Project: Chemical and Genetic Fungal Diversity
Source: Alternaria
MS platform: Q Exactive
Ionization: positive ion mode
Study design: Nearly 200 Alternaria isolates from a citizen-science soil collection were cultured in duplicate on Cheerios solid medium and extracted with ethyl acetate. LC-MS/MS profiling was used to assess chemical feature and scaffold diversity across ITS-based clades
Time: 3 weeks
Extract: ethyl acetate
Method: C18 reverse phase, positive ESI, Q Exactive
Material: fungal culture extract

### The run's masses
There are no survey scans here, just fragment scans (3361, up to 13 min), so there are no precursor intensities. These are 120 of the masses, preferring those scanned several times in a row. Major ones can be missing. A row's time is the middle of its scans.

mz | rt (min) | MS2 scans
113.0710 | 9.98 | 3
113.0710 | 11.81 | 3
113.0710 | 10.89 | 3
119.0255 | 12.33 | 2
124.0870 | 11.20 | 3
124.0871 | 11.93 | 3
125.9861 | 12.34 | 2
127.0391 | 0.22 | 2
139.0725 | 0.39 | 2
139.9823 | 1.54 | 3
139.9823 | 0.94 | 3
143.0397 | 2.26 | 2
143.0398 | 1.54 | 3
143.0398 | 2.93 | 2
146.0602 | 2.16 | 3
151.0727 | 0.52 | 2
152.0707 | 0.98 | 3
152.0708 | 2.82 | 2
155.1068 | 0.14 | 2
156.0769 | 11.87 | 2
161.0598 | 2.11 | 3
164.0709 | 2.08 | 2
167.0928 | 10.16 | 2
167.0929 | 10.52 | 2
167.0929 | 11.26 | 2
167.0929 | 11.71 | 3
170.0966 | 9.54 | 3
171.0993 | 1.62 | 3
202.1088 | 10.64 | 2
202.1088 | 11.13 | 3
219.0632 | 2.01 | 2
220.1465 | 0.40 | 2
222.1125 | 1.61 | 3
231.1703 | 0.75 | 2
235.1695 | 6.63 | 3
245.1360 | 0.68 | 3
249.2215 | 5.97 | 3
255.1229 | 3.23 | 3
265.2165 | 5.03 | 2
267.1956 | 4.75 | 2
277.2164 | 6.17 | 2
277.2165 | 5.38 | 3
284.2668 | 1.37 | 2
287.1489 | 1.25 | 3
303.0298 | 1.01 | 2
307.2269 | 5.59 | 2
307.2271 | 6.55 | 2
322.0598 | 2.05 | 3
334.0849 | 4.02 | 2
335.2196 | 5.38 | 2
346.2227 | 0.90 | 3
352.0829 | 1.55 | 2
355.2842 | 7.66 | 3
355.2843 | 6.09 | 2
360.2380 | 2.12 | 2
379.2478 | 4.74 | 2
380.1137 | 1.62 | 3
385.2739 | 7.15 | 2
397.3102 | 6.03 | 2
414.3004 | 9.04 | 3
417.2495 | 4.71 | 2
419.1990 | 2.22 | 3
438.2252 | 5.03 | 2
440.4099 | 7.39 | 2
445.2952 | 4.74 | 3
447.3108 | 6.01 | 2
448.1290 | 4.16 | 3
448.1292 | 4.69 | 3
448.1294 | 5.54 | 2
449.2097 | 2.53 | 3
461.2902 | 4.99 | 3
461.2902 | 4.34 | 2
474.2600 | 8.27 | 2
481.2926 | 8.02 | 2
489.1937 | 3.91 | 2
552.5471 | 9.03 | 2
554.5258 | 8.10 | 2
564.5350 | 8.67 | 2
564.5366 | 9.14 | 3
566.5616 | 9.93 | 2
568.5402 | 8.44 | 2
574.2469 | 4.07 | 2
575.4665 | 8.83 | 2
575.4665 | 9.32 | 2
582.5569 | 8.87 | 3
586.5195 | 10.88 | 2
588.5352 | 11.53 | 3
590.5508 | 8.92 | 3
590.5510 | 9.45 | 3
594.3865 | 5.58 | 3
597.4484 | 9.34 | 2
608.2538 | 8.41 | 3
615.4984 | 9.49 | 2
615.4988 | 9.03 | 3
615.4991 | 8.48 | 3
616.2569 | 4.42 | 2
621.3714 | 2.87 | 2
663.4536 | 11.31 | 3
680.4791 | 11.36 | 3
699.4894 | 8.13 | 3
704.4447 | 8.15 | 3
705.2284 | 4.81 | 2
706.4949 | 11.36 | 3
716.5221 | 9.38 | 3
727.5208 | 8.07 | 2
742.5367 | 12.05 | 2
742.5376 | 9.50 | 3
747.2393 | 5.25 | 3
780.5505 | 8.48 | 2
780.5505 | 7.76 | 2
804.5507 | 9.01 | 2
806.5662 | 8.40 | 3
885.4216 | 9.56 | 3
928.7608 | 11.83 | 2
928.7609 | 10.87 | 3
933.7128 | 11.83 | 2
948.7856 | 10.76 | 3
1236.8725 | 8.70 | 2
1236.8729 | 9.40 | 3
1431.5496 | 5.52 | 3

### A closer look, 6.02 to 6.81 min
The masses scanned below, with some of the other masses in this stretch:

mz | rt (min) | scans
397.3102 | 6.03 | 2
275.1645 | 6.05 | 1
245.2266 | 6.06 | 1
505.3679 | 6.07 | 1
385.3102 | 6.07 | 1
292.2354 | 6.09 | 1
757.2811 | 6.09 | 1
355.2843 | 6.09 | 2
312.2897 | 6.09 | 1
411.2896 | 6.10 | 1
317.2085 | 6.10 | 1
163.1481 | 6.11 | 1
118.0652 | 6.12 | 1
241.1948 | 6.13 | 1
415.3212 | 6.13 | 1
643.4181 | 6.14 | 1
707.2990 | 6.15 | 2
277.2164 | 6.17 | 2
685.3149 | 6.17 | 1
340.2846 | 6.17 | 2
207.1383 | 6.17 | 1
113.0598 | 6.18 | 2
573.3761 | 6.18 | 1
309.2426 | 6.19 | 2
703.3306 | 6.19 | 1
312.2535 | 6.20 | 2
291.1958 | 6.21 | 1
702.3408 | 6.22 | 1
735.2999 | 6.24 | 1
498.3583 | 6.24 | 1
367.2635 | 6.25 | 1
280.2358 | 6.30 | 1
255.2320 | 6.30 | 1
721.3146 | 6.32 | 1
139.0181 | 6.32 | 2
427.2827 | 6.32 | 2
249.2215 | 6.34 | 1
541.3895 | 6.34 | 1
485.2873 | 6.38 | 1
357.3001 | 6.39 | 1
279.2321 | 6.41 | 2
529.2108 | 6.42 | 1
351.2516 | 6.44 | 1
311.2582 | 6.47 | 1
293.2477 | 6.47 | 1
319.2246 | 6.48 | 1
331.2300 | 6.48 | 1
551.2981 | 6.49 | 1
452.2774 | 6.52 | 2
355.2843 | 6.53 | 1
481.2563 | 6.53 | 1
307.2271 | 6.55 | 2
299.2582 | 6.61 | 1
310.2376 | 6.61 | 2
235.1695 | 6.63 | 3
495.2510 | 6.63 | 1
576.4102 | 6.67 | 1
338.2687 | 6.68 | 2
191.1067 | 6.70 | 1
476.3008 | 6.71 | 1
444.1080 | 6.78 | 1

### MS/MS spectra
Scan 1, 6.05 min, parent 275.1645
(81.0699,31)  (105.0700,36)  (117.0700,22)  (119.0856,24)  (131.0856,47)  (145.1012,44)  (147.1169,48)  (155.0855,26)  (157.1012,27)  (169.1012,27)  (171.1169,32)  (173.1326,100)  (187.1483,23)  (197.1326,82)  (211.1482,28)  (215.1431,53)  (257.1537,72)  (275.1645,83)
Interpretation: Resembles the [M+H-H2O]+ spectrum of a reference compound (COC(=O)C1(C)CCCC2(C)C3CCC4CC3(CCC12)CC4C(=O)O, m/z 331.2268); the precursor differs by -C4H8. That gives C17H23O3+. The link is tentative.
Fragment ions: 275.1645 precursor; 257.1537 C17H21O2+; 215.1431 C15H19O+; 211.1482 C16H19+; 197.1326 C15H17+; 187.1483 C14H19+; 173.1326 C13H17+; 171.1169 C13H15+; 169.1012 C13H13+; 157.1012 C12H13+; 155.0855 C12H11+; 147.1169 C11H15+; 145.1012 C11H13+; 131.0856 C10H11+; 119.0856 C9H11+; 117.0700 C9H9+; 105.0700 C8H9+; 81.0699 C6H9+

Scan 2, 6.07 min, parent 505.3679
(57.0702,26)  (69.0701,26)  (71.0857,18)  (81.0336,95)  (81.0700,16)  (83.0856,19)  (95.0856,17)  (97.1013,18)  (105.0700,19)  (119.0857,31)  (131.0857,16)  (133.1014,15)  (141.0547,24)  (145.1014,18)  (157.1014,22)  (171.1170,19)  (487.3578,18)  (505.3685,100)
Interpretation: Best ion formula, uncertain: C34H49O3+.
Fragment ions: 505.3685 precursor; 487.3578 C34H47O2+; 171.1170 C13H15+; 157.1014 C12H13+; 145.1014 C11H13+; 141.0547 C7H9O3+; 133.1014 C10H13+; 131.0857 C10H11+; 119.0857 C9H11+; 105.0700 C8H9+; 97.1013 C7H13+; 95.0856 C7H11+; 83.0856 C6H11+; 81.0700 C6H9+; 81.0336 C5H5O+; 71.0857 C5H11+; 69.0701 C5H9+; 57.0702 C4H9+

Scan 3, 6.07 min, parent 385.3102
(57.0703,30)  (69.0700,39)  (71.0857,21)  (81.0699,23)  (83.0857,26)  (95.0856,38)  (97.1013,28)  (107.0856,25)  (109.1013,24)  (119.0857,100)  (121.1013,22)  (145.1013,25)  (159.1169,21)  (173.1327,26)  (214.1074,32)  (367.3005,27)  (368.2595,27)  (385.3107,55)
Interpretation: The ion is C26H41O2+.
Fragment ions: 385.3107 precursor; 367.3005 C26H39O+; 173.1327 C13H17+; 159.1169 C12H15+; 145.1013 C11H13+; 119.0857 C9H11+; 109.1013 C8H13+; 107.0856 C8H11+; 97.1013 C7H13+; 95.0856 C7H11+; 83.0857 C6H11+; 81.0699 C6H9+; 71.0857 C5H11+; 69.0700 C5H9+; 57.0703 C4H9+

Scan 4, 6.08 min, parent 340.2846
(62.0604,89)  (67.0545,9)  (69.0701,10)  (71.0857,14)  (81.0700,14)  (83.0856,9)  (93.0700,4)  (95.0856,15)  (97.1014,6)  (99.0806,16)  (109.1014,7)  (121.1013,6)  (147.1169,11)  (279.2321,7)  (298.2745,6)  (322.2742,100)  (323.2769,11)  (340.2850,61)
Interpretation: Ion C20H38NO3+, likely [M+H]+ of C20H37NO3; structure open. Class: Organonitrogen compounds.
Fragment ions: 340.2850 precursor; 322.2742 C20H36NO2+; 298.2745 C18H36NO2+; 279.2321 C18H31O2+; 147.1169 C11H15+; 109.1014 C8H13+; 99.0806 C6H11O+; 97.1014 C7H13+; 95.0856 C7H11+; 93.0700 C7H9+; 83.0856 C6H11+; 81.0700 C6H9+; 71.0857 C5H11+; 69.0701 C5H9+; 67.0545 C5H7+; 62.0604 C2H8NO+

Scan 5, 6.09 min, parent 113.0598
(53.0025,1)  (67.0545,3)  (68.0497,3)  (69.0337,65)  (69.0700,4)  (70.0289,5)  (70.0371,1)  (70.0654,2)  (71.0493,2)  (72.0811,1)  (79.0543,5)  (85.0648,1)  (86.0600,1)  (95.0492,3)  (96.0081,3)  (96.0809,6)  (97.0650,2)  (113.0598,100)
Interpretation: [M+H-H2O]+ of C6H10O3; best candidate, uncertain: (Hydroxyethyl)methacrylate, C=C(C)C(=O)OCCO.
Fragment ions: 113.0598 precursor; 95.0492 C6H7O+; 69.0700 C5H9+; 69.0337 C4H5O+; 67.0545 C5H7+
Candidates for C6H10O3 [M+H-H2O]+, with the chance of each: (Hydroxyethyl)methacrylate, C=C(C)C(=O)OCCO, p=67%; something else, p=33%

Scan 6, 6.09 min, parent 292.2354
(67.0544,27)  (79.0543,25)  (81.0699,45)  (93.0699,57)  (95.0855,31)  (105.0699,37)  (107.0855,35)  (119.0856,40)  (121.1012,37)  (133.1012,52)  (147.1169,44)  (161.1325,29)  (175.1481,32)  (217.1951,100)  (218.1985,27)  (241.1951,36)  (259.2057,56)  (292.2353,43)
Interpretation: Low-mass fragments fit 95.0855 C7H11+, 81.0699 C6H9+, 79.0543 C6H7+, 67.0544 C5H7+. No formula scored well. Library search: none.

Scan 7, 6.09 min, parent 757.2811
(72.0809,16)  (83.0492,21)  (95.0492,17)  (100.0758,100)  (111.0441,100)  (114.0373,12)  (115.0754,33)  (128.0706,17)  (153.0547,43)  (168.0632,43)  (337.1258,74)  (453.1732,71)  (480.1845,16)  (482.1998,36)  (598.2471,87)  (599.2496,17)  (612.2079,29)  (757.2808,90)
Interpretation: Low-mass fragments fit 153.0547 C8H9O3+, 128.0706 C6H10NO2+, 115.0754 C6H11O2+, 111.0441 C6H7O2+, 100.0758 C5H10NO+, 95.0492 C6H7O+, 83.0492 C5H7O+, 72.0809 C4H10N+. No formula scored well. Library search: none.

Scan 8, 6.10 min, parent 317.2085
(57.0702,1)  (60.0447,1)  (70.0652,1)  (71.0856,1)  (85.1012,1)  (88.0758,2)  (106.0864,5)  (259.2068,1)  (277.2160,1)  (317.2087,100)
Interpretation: Low-mass fragments fit 106.0864 C4H12NO2+, 88.0758 C4H10NO+, 85.1012 C6H13+, 71.0856 C5H11+, 70.0652 C4H8N+, 60.0447 C2H6NO+, 57.0702 C4H9+. No formula scored well. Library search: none.

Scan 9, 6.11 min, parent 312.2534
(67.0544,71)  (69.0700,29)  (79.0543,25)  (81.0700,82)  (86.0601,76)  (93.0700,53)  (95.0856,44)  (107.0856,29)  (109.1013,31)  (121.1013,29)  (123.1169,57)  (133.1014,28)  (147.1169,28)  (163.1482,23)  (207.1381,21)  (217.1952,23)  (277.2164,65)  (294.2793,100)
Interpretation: The ion is C18H34NO3+.
Fragment ions: 277.2164 C18H29O2+; 217.1952 C16H25+; 163.1482 C12H19+; 147.1169 C11H15+; 133.1014 C10H13+; 123.1169 C9H15+; 109.1013 C8H13+; 107.0856 C8H11+; 95.0856 C7H11+; 93.0700 C7H9+; 81.0700 C6H9+; 79.0543 C6H7+; 69.0700 C5H9+; 67.0544 C5H7+

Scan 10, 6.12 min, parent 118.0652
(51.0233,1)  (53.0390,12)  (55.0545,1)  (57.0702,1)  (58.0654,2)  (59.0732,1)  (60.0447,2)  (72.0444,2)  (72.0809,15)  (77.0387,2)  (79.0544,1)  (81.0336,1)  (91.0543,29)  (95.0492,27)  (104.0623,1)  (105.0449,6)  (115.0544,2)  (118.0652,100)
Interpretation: The ion is C8H8N+.

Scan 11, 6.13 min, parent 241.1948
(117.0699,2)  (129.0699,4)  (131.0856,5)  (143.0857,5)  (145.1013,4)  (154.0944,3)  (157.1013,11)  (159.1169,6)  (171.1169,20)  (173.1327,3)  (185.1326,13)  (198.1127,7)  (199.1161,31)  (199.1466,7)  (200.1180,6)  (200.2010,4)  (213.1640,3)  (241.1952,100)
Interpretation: The ion is C18H25+.
Fragment ions: 241.1952 precursor; 213.1640 C16H21+; 185.1326 C14H17+; 173.1327 C13H17+; 171.1169 C13H15+; 159.1169 C12H15+; 157.1013 C12H13+; 145.1013 C11H13+; 143.0857 C11H11+; 131.0856 C10H11+; 129.0699 C10H9+; 117.0699 C9H9+
Candidates for C18H24 [M+H]+, with the chance of each: octadeca-1,3,5,7,9,11,13-heptaene, C=CC=CC=CC=CC=CC=CC=CCCCC, p=7%; something else, p=93%

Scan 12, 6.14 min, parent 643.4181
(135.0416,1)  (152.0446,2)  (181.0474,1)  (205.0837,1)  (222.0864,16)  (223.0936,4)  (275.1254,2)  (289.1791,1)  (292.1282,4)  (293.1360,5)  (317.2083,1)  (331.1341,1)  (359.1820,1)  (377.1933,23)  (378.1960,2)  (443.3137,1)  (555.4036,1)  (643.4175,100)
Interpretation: Ion C36H60NaO8+, likely [M+Na]+ of C36H60O8; structure open.
Fragment ions: 643.4175 precursor; 443.3137 C26H44NaO4+; 377.1933 C19H30NaO6+; 293.1360 C14H22NaO5+; 292.1282 C14H21NaO5+•; 275.1254 C14H20NaO4+; 223.0936 C10H16NaO4+; 205.0837 C10H14NaO3+; 181.0474 C7H10NaO4+

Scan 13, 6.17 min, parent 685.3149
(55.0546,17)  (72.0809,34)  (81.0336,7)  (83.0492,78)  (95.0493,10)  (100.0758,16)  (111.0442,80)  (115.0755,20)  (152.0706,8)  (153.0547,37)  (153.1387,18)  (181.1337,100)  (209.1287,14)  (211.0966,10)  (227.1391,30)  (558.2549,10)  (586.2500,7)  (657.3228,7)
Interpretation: Low-mass fragments fit 153.1387 C9H17N2+, 153.0547 C8H9O3+, 152.0706 C8H10NO2+, 115.0755 C6H11O2+, 111.0442 C6H7O2+, 100.0758 C5H10NO+, 95.0493 C6H7O+, 83.0492 C5H7O+, 81.0336 C5H5O+, 72.0809 C4H10N+, 55.0546 C4H7+. No formula scored well. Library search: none.

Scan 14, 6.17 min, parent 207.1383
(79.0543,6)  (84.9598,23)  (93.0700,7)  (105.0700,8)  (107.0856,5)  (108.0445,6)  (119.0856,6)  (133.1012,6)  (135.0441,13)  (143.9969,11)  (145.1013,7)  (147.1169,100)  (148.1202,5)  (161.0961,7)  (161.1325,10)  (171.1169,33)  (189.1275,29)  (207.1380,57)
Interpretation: Ion C13H19O2+, likely [M+H]+ of C13H18O2; structure open.
Fragment ions: 207.1380 precursor; 189.1275 C13H17O+; 171.1169 C13H15+; 161.1325 C12H17+; 161.0961 C11H13O+; 147.1169 C11H15+; 145.1013 C11H13+; 135.0441 C8H7O2+; 133.1012 C10H13+; 119.0856 C9H11+; 107.0856 C8H11+; 105.0700 C8H9+; 93.0700 C7H9+; 79.0543 C6H7+
Candidates for C13H18O2 [M+H]+, with the chance of each: 5-[2-(2-bicyclo[2.2.1]hept-3-enyl)ethyl]oxolan-2-one, O=C1CCC(CCC2C=C3CCC2C3)O1, p=4%; CC1=CC23OC(=O)CC2CCCC3CC1, p=4%; spiro[adamantane-2,5'-oxolane]-2'-one, O=C1CCC2(O1)C1CC3CC(C1)CC2C3, p=4%; something else, p=88%

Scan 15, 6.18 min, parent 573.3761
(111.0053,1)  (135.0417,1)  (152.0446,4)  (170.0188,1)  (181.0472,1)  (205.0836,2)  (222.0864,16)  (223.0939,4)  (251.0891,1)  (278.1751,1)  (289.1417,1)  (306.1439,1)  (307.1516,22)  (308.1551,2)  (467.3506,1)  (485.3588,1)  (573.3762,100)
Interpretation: Ranked ion formulas (unconfirmed): C32H54NaO7+, score 0.55. If right, neutral C32H54O7, [M+Na]+. If C32H54NaO7+: assigned product ions: 307.1516 C15H24NaO5+, 289.1417 C15H22NaO4+, 251.0891 C11H16NaO5+, 223.0939 C10H16NaO4+, 205.0836 C10H14NaO3+, 135.0417 C6H8NaO2+, 111.0053 C3H4NaO3+. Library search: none.

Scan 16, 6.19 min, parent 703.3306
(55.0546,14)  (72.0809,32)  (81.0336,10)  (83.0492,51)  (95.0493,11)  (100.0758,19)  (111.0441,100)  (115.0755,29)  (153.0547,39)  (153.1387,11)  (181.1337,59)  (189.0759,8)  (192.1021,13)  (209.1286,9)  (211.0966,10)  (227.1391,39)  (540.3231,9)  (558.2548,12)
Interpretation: Ranked ion formulas (unconfirmed): C39H45F2N4O6+, score 0.84. If right, neutral C39H44F2N4O6, [M+H]+. If C39H45F2N4O6+: fragments: 558.2548 C36H33FN3O2+, 227.1391 C11H19N2O3+, 211.0966 C11H15O4+, 209.1286 C11H17N2O2+, 192.1021 C11H14NO2+, 189.0759 C8H13O5+, 181.1337 C10H17N2O+, 153.1387 C9H17N2+, 153.0547 C8H9O3+, 115.0755 C6H11O2+, 111.0441 C6H7O2+, 100.0758 C5H10NO+, 95.0493 C6H7O+, 83.0492 C5H7O+, 81.0336 C5H5O+, 72.0809 C4H10N+, 55.0546 C4H7+. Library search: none.

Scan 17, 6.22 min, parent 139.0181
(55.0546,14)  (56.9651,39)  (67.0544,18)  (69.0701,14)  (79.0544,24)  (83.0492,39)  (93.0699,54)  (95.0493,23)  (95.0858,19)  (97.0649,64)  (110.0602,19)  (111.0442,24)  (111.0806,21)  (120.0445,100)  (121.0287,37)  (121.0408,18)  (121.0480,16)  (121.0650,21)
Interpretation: Likely calcium adduct ion: CaC4H7N2O+. A better scan would help confirm this.

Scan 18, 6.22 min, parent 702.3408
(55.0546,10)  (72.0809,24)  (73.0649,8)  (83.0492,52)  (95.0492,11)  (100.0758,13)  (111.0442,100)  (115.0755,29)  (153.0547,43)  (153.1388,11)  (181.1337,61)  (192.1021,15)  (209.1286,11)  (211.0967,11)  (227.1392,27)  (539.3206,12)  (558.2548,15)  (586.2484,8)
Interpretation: Low-mass fragments fit 153.1388 C9H17N2+, 153.0547 C8H9O3+, 115.0755 C6H11O2+, 111.0442 C6H7O2+, 100.0758 C5H10NO+, 95.0492 C6H7O+, 83.0492 C5H7O+, 73.0649 C4H9O+, 72.0809 C4H10N+, 55.0546 C4H7+. Ranked ion formulas (unconfirmed): C40H52N3O4S2+, score 0.46; C27H52N5O16+, score 0.38; C30H53N3NaO14+, score 0.09. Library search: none.

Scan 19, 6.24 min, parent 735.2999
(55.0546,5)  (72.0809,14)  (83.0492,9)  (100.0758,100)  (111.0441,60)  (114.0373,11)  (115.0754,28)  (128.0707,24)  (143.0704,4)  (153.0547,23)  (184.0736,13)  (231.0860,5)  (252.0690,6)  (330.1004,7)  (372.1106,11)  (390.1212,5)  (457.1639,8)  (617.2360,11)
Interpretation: Low-mass fragments fit 153.0547 C8H9O3+, 128.0707 C6H10NO2+, 115.0754 C6H11O2+, 111.0441 C6H7O2+, 100.0758 C5H10NO+, 83.0492 C5H7O+, 72.0809 C4H10N+, 55.0546 C4H7+. No formula scored well. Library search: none.

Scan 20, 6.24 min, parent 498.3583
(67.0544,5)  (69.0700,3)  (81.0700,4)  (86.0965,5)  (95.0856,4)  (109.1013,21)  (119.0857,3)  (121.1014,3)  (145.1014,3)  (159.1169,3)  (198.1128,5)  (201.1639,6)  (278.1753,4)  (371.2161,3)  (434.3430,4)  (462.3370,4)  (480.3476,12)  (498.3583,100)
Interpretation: The ion is C31H48NO4+.
Fragment ions: 498.3583 precursor; 480.3476 C31H46NO3+; 462.3370 C31H44NO2+; 434.3430 C30H44NO+; 278.1753 C16H24NO3+; 201.1639 C15H21+; 198.1128 C10H16NO3+; 159.1169 C12H15+; 145.1014 C11H13+; 119.0857 C9H11+; 109.1013 C8H13+; 95.0856 C7H11+; 86.0965 C5H12N+; 81.0700 C6H9+; 69.0700 C5H9+; 67.0544 C5H7+

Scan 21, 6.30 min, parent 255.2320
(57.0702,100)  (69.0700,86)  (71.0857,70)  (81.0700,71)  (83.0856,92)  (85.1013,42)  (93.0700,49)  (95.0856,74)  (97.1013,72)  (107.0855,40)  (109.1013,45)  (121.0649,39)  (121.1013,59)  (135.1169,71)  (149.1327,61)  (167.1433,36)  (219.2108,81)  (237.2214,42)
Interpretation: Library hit: 16-hydroxypalmitic acid; C16H32O3; [M+H-H2O]+; C(CCCCCCCCCCCCCCO)C(=O)O. Branching and double-bond position are not determined by this spectrum.
Fragment ions: 237.2214 C16H29O+; 219.2108 C16H27+; 167.1433 C11H19O+; 135.1169 C10H15+; 109.1013 C8H13+; 107.0855 C8H11+; 97.1013 C7H13+; 95.0856 C7H11+; 93.0700 C7H9+; 85.1013 C6H13+; 83.0856 C6H11+; 81.0700 C6H9+; 71.0857 C5H11+; 69.0700 C5H9+; 57.0702 C4H9+

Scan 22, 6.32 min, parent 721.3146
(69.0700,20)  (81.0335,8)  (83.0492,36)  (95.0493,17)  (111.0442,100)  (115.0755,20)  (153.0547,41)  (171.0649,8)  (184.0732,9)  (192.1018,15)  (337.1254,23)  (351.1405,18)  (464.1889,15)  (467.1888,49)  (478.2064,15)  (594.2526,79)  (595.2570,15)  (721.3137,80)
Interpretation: Low-mass fragments fit 153.0547 C8H9O3+, 115.0755 C6H11O2+, 111.0442 C6H7O2+, 95.0493 C6H7O+, 83.0492 C5H7O+, 81.0335 C5H5O+, 69.0700 C5H9+. Ranked ion formulas (unconfirmed): C30H49N4O16+, score 0.21. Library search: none.

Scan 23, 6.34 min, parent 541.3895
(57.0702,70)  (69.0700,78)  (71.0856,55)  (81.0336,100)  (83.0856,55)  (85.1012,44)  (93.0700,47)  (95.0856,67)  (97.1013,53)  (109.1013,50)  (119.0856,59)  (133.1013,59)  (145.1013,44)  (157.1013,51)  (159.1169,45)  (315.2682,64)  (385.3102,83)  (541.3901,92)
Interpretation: The ion is C34H53O5+.
Fragment ions: 541.3901 precursor; 385.3102 C26H41O2+; 315.2682 C22H35O+; 159.1169 C12H15+; 157.1013 C12H13+; 145.1013 C11H13+; 133.1013 C10H13+; 119.0856 C9H11+; 109.1013 C8H13+; 97.1013 C7H13+; 95.0856 C7H11+; 93.0700 C7H9+; 85.1012 C6H13+; 83.0856 C6H11+; 81.0336 C5H5O+; 71.0856 C5H11+; 69.0700 C5H9+; 57.0702 C4H9+

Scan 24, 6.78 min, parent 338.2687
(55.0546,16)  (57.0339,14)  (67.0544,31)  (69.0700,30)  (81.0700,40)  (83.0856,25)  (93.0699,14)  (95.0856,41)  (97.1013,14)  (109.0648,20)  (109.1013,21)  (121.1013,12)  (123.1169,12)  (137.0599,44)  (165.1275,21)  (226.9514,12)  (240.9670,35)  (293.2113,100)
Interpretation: The ion is C20H36NO3+.
Fragment ions: 293.2113 C18H29O3+; 165.1275 C11H17O+; 137.0599 C8H9O2+; 123.1169 C9H15+; 109.1013 C8H13+; 109.0648 C7H9O+; 97.1013 C7H13+; 95.0856 C7H11+; 93.0699 C7H9+; 83.0856 C6H11+; 81.0700 C6H9+; 69.0700 C5H9+; 67.0544 C5H7+; 57.0339 C3H5O+; 55.0546 C4H7+

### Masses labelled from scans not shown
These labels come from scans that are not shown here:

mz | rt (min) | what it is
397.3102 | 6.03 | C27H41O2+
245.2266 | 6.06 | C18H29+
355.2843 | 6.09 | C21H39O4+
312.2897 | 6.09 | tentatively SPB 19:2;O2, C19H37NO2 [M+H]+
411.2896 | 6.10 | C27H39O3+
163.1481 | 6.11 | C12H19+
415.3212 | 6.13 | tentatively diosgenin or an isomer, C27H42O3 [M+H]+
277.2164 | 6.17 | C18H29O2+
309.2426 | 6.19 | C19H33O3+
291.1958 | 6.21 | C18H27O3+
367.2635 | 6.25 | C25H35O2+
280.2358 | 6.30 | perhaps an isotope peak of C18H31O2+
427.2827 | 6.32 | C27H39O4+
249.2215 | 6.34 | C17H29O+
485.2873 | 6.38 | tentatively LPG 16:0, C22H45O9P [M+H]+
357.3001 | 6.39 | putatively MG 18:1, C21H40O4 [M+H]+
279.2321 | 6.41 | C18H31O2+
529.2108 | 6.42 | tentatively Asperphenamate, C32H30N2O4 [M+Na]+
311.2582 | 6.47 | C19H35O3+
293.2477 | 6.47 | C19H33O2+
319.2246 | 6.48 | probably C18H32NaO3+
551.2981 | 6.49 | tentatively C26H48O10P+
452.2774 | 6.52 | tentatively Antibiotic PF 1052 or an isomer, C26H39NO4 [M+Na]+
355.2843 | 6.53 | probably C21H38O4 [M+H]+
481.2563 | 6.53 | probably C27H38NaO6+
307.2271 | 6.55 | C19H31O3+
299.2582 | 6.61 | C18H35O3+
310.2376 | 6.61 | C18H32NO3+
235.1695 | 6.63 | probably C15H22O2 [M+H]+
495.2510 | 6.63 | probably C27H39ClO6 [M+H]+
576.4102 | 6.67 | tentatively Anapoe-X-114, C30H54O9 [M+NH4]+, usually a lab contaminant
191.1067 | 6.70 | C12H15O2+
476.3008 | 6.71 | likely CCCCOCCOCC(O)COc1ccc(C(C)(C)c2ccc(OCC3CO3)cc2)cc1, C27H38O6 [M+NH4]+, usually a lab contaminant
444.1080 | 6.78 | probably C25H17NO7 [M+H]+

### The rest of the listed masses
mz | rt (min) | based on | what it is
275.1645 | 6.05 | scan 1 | C17H23O3+
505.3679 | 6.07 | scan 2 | tentatively C34H49O3+
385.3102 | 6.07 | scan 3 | C26H41O2+
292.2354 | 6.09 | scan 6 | not assigned
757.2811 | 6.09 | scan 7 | not assigned
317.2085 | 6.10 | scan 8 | not assigned
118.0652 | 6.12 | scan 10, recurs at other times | probably C8H8N+ (perhaps background, or a peak's tail)
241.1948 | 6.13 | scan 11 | C18H25+
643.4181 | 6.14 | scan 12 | probably C36H60O8 [M+Na]+
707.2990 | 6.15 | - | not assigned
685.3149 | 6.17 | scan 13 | not assigned
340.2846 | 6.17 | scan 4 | probably C20H37NO3 [M+H]+
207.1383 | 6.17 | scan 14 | probably C13H18O2 [M+H]+
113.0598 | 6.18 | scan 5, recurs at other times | tentatively (Hydroxyethyl)methacrylate, C6H10O3 [M+H-H2O]+, usually a lab contaminant (perhaps background, or a peak's tail)
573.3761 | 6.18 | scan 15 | not assigned
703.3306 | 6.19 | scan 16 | not assigned
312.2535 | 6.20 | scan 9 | C18H34NO3+
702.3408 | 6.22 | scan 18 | not assigned
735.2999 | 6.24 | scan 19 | not assigned
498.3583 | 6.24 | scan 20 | C31H48NO4+
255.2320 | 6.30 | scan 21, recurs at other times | putatively 16-hydroxypalmitic acid or an isomer, C16H32O3 [M+H-H2O]+ (perhaps background, or a peak's tail)
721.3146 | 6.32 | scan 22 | not assigned
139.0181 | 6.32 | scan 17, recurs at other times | probably a calcium adduct ion (perhaps background, or a peak's tail)
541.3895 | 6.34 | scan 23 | C34H53O5+
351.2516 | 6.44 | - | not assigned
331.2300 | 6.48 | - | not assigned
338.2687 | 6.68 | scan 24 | C20H36NO3+